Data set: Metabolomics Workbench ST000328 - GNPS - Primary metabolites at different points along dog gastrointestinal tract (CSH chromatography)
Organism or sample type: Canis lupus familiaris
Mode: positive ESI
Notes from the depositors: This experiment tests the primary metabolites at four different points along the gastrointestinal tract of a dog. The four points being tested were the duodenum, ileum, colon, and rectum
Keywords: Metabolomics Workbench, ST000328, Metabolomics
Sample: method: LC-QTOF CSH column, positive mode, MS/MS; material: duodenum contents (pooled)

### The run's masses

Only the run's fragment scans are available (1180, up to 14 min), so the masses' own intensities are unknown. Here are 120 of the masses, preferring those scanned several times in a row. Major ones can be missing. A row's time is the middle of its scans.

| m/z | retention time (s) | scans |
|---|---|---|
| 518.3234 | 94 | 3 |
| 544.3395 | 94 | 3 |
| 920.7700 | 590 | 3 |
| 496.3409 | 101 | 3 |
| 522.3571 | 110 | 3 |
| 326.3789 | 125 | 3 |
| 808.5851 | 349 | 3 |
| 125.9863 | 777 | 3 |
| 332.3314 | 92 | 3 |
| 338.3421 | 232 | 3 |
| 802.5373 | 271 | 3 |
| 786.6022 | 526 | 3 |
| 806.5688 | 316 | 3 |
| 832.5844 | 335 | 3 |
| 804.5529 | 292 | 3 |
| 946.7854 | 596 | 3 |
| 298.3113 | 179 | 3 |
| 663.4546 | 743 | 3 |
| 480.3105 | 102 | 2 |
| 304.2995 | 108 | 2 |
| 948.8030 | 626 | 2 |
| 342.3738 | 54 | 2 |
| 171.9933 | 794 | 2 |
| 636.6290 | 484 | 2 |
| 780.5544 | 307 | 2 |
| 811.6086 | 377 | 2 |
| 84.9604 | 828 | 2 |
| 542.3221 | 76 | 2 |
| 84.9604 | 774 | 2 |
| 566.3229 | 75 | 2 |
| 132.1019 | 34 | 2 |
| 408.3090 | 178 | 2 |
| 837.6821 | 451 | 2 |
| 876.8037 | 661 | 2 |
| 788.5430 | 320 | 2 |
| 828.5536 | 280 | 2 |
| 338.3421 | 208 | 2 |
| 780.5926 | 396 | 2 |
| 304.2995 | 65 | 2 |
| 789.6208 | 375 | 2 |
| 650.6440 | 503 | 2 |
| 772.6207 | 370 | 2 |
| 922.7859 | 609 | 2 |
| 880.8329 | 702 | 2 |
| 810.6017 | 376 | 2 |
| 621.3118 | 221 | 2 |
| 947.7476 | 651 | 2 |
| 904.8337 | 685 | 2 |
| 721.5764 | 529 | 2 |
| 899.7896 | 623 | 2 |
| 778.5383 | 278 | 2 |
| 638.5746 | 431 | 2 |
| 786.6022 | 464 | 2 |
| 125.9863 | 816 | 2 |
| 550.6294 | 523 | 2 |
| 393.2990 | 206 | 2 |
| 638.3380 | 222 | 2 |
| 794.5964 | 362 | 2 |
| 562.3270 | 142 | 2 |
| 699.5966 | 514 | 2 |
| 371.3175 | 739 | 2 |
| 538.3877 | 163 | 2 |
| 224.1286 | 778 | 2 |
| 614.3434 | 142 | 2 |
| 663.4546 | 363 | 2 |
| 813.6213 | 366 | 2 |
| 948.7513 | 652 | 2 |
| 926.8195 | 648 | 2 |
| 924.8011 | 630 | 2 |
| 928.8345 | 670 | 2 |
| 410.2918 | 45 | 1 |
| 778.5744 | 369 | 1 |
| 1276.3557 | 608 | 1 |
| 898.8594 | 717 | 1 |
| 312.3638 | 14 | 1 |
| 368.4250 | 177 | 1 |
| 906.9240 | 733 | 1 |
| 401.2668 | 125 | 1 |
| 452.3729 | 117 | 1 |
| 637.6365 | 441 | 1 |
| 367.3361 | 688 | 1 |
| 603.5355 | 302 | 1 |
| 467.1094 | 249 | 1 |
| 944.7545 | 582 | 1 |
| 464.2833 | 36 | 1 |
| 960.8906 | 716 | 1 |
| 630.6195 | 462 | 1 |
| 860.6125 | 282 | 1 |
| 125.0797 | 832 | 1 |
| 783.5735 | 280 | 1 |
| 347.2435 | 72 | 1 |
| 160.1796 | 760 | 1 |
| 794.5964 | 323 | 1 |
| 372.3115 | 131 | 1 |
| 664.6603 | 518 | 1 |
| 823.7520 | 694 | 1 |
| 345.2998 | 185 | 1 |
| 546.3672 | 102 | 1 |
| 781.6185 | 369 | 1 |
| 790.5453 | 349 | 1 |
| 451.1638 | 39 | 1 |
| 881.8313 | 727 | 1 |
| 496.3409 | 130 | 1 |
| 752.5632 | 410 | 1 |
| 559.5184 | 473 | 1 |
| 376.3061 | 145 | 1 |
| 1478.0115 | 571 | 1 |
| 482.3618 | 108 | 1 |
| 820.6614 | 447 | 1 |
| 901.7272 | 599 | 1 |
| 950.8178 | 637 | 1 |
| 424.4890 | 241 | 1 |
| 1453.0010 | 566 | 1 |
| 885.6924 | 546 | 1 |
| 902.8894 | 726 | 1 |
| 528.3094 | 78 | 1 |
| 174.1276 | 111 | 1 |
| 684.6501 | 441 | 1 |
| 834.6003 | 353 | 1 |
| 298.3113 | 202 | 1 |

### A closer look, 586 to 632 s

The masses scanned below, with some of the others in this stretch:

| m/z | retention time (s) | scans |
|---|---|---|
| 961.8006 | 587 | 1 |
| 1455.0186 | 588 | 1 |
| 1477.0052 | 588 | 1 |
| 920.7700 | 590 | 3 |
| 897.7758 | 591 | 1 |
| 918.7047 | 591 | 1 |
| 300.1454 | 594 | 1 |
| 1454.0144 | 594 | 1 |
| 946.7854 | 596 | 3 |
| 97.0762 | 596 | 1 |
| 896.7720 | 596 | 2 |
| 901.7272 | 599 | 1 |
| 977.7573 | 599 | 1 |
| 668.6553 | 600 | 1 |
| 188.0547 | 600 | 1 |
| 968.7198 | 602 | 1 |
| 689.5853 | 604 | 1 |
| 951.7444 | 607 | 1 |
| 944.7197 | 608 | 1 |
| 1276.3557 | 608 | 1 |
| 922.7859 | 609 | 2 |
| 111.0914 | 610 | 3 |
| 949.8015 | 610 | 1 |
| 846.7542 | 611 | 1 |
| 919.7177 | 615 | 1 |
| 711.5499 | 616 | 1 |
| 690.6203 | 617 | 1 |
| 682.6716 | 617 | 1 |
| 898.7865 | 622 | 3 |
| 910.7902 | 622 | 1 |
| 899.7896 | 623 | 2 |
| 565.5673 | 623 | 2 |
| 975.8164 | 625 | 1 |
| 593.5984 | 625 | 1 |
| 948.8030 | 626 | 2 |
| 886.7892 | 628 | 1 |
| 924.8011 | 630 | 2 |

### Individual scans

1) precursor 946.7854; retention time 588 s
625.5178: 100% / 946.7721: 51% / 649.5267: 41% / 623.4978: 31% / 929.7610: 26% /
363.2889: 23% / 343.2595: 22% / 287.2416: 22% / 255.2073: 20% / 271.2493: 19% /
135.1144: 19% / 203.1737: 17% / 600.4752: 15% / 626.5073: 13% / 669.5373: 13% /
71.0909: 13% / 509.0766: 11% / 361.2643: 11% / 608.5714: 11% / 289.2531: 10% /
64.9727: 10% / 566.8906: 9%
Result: Composition C61H104NO6+; not identified further. Class: Glycerolipids.
Fragment ions: 289.2531 C20H33O+; 363.2889 C23H39O3+; 625.5178 C41H69O4+; 626.5073 C44H66O2+•; 649.5267 C39H71NO6+•; 929.7610 C61H101O6+ (NH3 lost)

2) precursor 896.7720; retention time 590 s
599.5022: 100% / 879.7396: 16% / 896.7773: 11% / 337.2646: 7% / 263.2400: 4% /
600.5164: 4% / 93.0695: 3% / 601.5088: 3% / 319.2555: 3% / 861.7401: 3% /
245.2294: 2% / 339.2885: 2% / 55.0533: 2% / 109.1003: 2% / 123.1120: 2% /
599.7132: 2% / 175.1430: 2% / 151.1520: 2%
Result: Level 3: TG 54:6 | C57H98O6 | [M+NH4]+.
Fragment ions: 599.5022 C39H67O4+; 879.7396 C57H99O6+ (NH3 lost); 896.7773 C57H102NO6+ precursor

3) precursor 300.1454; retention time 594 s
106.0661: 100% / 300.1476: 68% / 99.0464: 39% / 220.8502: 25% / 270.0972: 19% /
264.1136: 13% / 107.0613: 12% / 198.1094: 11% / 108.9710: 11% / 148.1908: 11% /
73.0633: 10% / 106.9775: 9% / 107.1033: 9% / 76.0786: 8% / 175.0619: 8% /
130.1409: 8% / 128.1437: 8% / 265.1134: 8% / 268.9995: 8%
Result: Small ions: 128.1437 C8H18N+, 106.0661 C7H8N+.

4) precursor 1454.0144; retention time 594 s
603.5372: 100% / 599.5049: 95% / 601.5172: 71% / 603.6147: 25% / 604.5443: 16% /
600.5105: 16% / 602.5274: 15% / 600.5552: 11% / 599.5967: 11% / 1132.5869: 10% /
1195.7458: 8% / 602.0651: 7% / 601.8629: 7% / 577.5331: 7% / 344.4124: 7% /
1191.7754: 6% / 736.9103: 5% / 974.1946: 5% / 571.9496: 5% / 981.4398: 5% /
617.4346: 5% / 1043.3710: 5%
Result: Ion formula probably C81H147O17P2+. Some main peaks are unassigned, so the spectrum may be mixed.

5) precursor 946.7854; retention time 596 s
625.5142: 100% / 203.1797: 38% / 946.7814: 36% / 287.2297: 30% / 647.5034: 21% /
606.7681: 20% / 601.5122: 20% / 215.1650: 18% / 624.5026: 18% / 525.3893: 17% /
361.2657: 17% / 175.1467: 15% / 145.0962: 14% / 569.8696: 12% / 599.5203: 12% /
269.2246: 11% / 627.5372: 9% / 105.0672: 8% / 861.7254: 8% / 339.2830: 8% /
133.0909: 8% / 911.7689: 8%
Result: [M+NH4]+ of TG 58:9, C61H100O6 (rule-based lipid annotation).
Fragment ions: 203.1797 C15H23+; 215.1650 C12H23O3+; 599.5203 C43H67O+; 624.5026 C40H66NO4+; 627.5372 C41H71O4+; 647.5034 C43H67O4+; 946.7814 C61H104NO6+ precursor

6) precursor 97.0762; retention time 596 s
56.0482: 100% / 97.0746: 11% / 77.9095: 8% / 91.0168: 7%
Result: Ion formula probably C5H9N2+.

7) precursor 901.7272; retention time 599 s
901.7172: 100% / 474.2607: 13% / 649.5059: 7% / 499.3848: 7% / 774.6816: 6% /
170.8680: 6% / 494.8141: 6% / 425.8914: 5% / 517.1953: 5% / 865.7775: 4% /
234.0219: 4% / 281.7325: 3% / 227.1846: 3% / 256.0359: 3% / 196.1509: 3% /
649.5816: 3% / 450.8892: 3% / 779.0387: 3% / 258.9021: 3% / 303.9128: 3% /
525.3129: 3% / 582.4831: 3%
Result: Appears at about the same time as scan 2, and together they fit one molecule, C57H98O6, as [M+NH4]+ there and [M+Na]+ here. So this ion is probably C57H98NaO6+.

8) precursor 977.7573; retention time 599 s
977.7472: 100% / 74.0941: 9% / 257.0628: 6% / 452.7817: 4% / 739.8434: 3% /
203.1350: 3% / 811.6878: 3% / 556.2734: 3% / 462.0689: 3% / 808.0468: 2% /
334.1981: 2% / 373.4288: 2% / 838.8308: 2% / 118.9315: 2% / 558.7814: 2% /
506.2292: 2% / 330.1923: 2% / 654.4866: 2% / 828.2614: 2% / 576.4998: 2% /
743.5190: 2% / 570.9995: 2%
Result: Ion formula probably C63H102NaO6+. Another ion of the same compound would help confirm this.

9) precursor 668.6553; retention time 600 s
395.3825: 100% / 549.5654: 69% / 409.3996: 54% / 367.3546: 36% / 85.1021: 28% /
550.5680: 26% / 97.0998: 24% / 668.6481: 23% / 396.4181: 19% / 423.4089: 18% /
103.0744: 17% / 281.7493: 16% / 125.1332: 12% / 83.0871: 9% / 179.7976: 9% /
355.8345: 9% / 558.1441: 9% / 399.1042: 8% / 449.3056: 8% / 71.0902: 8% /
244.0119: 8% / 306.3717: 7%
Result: Ion formula probably C42H86NO4+.

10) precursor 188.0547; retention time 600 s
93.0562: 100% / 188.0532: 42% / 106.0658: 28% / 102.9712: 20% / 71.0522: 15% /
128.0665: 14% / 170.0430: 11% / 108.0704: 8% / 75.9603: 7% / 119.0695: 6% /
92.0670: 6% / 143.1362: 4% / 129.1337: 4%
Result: Mass differences fit H2O to 170.0430.

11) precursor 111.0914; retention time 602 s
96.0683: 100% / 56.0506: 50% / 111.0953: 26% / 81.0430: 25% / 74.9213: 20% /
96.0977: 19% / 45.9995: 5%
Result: Composition C6H11N2+; not identified further. A better scan would help confirm this.

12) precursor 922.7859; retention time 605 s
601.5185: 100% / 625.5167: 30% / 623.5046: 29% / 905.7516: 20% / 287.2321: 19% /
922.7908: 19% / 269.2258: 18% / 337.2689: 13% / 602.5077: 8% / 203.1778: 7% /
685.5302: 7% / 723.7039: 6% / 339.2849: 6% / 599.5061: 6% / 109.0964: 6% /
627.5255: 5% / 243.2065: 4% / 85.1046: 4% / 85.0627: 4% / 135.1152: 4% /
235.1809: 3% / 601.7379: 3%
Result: triacylglycerol; TG 56:7; C59H100O6; [M+NH4]+.
Fragment ions: 269.2258 C20H29+; 599.5061 C39H67O4+; 601.5185 C39H69O4+; 623.5046 C41H67O4+; 625.5167 C41H69O4+; 723.7039 C50H91O2+; 922.7908 C59H104NO6+ precursor

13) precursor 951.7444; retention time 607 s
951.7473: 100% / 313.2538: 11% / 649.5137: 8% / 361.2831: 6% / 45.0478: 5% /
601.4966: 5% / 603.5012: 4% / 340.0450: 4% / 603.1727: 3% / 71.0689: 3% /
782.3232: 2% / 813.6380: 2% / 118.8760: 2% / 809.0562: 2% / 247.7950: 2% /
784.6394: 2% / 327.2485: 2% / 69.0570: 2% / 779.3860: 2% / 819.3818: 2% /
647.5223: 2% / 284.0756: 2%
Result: Ion formula probably C61H100NaO6+. Another ion of the same compound would help confirm this.

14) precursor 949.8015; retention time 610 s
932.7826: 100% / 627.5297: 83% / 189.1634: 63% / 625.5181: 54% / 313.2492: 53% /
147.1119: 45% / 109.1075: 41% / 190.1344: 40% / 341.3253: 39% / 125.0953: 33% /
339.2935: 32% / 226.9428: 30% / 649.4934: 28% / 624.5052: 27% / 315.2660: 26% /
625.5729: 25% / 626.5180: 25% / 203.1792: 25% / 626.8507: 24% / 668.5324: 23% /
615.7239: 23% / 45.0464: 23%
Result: Ion formula probably C61H106NO6+. What was isolated is the M+1 isotope of that ion.

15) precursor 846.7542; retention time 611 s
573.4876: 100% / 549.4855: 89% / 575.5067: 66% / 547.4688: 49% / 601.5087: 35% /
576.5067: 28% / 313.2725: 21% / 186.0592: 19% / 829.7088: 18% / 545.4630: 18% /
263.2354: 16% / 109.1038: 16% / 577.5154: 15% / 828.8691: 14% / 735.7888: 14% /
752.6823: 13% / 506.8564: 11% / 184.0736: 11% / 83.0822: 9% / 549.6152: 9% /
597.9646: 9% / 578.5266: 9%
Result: Composition C53H100NO6+; not identified further. Class: Glycerolipids.
Fragment ions: 263.2354 C18H31O+; 313.2725 C19H37O3+; 549.4855 C35H65O4+; 573.4876 C37H65O4+; 575.5067 C37H67O4+; 601.5087 C38H67NO4+•

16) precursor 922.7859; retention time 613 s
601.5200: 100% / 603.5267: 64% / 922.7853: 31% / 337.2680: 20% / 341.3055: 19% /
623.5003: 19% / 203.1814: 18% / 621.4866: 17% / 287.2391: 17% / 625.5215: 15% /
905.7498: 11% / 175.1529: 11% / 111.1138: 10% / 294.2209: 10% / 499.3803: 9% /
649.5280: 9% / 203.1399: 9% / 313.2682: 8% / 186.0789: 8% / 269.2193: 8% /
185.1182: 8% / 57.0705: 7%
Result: Level 3: TG 56:7 | C59H100O6 | [M+NH4]+. Sum composition; the individual chains are not resolved.
Fragment ions: 57.0705 C4H9+; 185.1182 C10H17O3+; 294.2209 C21H28N+; 341.3055 C21H41O3+; 499.3803 C32H51O4+; 601.5200 C39H69O4+; 621.4866 C41H65O4+; 623.5003 C41H67O4+; 625.5215 C41H69O4+; 922.7853 C59H104NO6+ precursor

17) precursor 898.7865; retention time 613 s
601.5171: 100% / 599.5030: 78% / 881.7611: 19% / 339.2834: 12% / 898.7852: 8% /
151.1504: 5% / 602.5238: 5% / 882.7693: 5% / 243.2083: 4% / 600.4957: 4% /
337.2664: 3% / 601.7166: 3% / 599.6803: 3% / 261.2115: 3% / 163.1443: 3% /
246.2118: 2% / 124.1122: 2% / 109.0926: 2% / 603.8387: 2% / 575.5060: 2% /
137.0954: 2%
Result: Lipid: TG 54:5 (C57H100O6, [M+NH4]+).
Fragment ions: 599.5030 C39H67O4+; 601.5171 C39H69O4+; 881.7611 C57H101O6+ (NH3 lost); 898.7852 C57H104NO6+ precursor

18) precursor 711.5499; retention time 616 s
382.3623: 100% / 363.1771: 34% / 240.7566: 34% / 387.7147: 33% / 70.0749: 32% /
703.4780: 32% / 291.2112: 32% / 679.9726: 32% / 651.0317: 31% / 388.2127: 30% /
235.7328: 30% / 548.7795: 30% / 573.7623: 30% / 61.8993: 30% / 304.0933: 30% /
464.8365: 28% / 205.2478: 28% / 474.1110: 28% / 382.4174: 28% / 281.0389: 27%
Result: Composition C47H76KO2+; not identified further. Another ion of the same compound would help confirm this. Some main peaks are unassigned, so the spectrum may be mixed.

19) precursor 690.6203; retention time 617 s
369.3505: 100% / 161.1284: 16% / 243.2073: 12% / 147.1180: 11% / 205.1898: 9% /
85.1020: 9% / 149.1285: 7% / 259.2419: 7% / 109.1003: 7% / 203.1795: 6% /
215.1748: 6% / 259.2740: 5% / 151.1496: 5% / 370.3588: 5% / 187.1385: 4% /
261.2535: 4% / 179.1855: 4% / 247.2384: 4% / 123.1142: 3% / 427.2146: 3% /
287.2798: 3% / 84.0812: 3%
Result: Level 3: CE 20:4 | C47H76O2 | [M+NH4]+.
Fragment ions: 85.1020 C6H13+; 109.1003 C8H13+; 203.1795 C15H23+; 259.2419 C19H31+; 369.3505 C27H45+

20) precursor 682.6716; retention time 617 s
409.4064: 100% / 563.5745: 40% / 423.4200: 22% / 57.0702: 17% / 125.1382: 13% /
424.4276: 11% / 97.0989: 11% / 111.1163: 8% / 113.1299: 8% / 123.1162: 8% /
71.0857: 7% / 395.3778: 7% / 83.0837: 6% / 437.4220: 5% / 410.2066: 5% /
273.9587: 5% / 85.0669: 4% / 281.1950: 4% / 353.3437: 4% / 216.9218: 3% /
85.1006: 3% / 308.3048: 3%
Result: Ion formula probably C43H88NO4+.
Fragment ions: 57.0702 C4H9+; 71.0857 C5H11+; 111.1163 C8H15+; 123.1162 C9H15+; 409.4064 C27H53O2+; 423.4200 C28H55O2+; 563.5745 C38H75O2+

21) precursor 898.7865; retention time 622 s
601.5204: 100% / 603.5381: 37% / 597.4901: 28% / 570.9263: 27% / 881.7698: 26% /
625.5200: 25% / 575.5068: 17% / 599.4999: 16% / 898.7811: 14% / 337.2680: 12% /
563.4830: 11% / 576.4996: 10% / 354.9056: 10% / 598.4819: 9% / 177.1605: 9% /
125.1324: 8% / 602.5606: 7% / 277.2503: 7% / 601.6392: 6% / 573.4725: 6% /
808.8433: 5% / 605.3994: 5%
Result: Level 3: TG 54:5 | C57H100O6 | [M+NH4]+.
Fragment ions: 125.1324 C9H17+; 575.5068 C37H67O4+; 576.4996 C36H66NO4+; 597.4901 C39H65O4+; 598.4819 C38H64NO4+; 599.4999 C39H67O4+; 601.5204 C39H69O4+; 603.5381 C39H71O4+; 625.5200 C41H69O4+; 898.7811 C57H104NO6+ precursor

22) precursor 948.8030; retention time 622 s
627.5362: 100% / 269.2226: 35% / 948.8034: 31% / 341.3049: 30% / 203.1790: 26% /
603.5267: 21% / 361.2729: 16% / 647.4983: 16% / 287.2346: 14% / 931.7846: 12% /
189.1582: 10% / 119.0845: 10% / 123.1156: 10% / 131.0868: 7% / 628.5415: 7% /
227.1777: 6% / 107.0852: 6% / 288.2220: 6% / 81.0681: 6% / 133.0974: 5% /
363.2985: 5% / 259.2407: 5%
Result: Level 3: TG 58:8 | C61H102O6 | [M+NH4]+.
Fragment ions: 107.0852 C8H11+; 203.1790 C15H23+; 259.2407 C19H31+; 341.3049 C21H41O3+; 361.2729 C23H37O3+; 627.5362 C41H71O4+; 948.8034 C61H106NO6+ precursor

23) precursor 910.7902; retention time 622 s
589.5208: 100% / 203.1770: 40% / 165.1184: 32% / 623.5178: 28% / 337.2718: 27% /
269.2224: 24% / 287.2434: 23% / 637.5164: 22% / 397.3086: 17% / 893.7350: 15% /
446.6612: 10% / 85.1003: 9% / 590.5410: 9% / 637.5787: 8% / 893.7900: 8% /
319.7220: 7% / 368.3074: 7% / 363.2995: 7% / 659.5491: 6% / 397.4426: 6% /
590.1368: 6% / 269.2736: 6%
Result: C58H104NO6+; most likely C58H100O6 as [M+NH4]+. No structure assigned.

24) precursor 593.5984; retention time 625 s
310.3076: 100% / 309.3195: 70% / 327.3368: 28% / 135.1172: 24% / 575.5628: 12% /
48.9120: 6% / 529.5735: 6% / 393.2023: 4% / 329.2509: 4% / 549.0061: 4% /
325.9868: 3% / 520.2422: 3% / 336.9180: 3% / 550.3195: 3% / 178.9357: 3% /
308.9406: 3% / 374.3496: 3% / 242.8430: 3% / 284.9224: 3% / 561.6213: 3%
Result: Ion formula probably C38H77N2O2+. A better scan would help confirm this.

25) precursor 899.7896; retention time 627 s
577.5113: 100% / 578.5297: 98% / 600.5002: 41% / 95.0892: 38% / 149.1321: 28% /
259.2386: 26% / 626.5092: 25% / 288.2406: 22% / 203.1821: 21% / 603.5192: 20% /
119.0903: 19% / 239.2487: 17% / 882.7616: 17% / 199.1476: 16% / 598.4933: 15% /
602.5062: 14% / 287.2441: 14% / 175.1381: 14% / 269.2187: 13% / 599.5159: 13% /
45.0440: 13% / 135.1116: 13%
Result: Ion formula probably C57H104NO6+. What was isolated is the M+1 isotope of that ion.

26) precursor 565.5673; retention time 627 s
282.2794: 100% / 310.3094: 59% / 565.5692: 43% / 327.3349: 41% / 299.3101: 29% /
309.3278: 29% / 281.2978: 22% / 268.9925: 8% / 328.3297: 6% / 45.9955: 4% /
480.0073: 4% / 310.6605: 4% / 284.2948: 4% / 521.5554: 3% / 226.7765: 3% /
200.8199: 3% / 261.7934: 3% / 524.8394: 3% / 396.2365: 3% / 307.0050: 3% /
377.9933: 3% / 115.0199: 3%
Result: [M+H]+ of C36H72N2O2; probably N-[2-(hexadecanoylamino)ethyl]octadecanamide, CCCCCCCCCCCCCCCCCC(=O)NCCNC(=O)CCCCCCCCCCCCCCC or a near isomer. Class: Fatty Acyls. A better scan would help confirm this.
Fragment ions: 282.2794 C18H36NO+; 309.3278 C20H41N2+; 310.3094 C20H40NO+; 565.5692 C36H73N2O2+ precursor

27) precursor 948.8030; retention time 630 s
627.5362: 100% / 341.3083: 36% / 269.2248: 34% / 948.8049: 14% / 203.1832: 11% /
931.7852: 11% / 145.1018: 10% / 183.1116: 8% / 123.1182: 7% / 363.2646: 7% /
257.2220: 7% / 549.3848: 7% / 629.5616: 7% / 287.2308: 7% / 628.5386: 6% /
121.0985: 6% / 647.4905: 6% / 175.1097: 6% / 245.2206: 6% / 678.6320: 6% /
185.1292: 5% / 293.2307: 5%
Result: Composition C61H106NO6+; not identified further. Class: Glycerolipids.
Fragment ions: 145.1018 C11H13+; 269.2248 C20H29+; 293.2307 C15H33O5+; 341.3083 C24H39N+•; 627.5362 C41H71O4+; 948.8049 C61H106NO6+ precursor

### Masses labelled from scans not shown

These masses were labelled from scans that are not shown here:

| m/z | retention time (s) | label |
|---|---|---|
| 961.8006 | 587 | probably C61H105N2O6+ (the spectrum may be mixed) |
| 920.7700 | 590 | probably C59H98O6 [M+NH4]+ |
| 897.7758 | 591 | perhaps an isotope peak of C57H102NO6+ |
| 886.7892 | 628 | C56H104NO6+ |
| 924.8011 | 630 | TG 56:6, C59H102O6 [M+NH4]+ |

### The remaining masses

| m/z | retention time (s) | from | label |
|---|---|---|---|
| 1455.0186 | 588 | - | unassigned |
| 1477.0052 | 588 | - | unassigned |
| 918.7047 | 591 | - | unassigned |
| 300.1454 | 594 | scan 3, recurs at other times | unassigned (perhaps background, or a peak's tail) |
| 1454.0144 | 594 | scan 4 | tentatively C81H147O17P2+ (the spectrum may be mixed) |
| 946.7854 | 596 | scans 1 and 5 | TG 58:9, C61H100O6 [M+NH4]+ |
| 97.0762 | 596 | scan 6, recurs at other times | tentatively C5H9N2+ (perhaps background, or a peak's tail) |
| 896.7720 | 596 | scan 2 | TG 54:6, C57H98O6 [M+NH4]+ |
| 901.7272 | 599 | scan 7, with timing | probably [M+Na]+ of the molecule that gives 896.7720 (TG 54:6) |
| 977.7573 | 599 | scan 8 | tentatively C63H102NaO6+ |
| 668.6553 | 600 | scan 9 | tentatively C42H86NO4+ |
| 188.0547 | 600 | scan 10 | unassigned |
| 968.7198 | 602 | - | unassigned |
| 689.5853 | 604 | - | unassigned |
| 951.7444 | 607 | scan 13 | tentatively C61H100NaO6+ |
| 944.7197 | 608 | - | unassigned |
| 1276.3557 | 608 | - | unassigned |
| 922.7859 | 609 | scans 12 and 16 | TG 56:7, C59H100O6 [M+NH4]+ |
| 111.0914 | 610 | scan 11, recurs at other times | probably C6H11N2+ (perhaps background, or a peak's tail) |
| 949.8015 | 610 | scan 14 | perhaps an isotope peak of C61H106NO6+ |
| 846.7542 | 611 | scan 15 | C53H100NO6+ |
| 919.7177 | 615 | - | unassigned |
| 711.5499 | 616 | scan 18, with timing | probably [M+K]+ of the molecule that gives 690.6203 (CE 20:4) |
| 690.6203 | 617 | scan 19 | CE 20:4, C47H76O2 [M+NH4]+ |
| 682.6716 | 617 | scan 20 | tentatively C43H88NO4+ |
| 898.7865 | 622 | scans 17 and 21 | TG 54:5, C57H100O6 [M+NH4]+ |
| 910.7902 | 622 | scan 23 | probably C58H100O6 [M+NH4]+ |
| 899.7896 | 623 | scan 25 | perhaps an isotope peak of C57H104NO6+ |
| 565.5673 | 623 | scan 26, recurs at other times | likely N-[2-(hexadecanoylamino)ethyl]octadecanamide or an isomer, C36H72N2O2 [M+H]+, usually a lab contaminant (perhaps background, or a peak's tail) |
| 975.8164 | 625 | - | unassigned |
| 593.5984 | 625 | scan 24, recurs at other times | tentatively C38H77N2O2+ (perhaps background, or a peak's tail) |
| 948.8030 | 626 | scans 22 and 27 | TG 58:8, C61H102O6 [M+NH4]+ |

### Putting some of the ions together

- At 596 s, 2 masses probably come from one molecule, TG 54:6 (C57H98O6): 896.7720 [M+NH4]+ and 901.7272 [M+Na]+.
- At 617 s, 2 masses probably come from one molecule, CE 20:4 (C47H76O2): 690.6203 [M+NH4]+ and 711.5499 [M+K]+.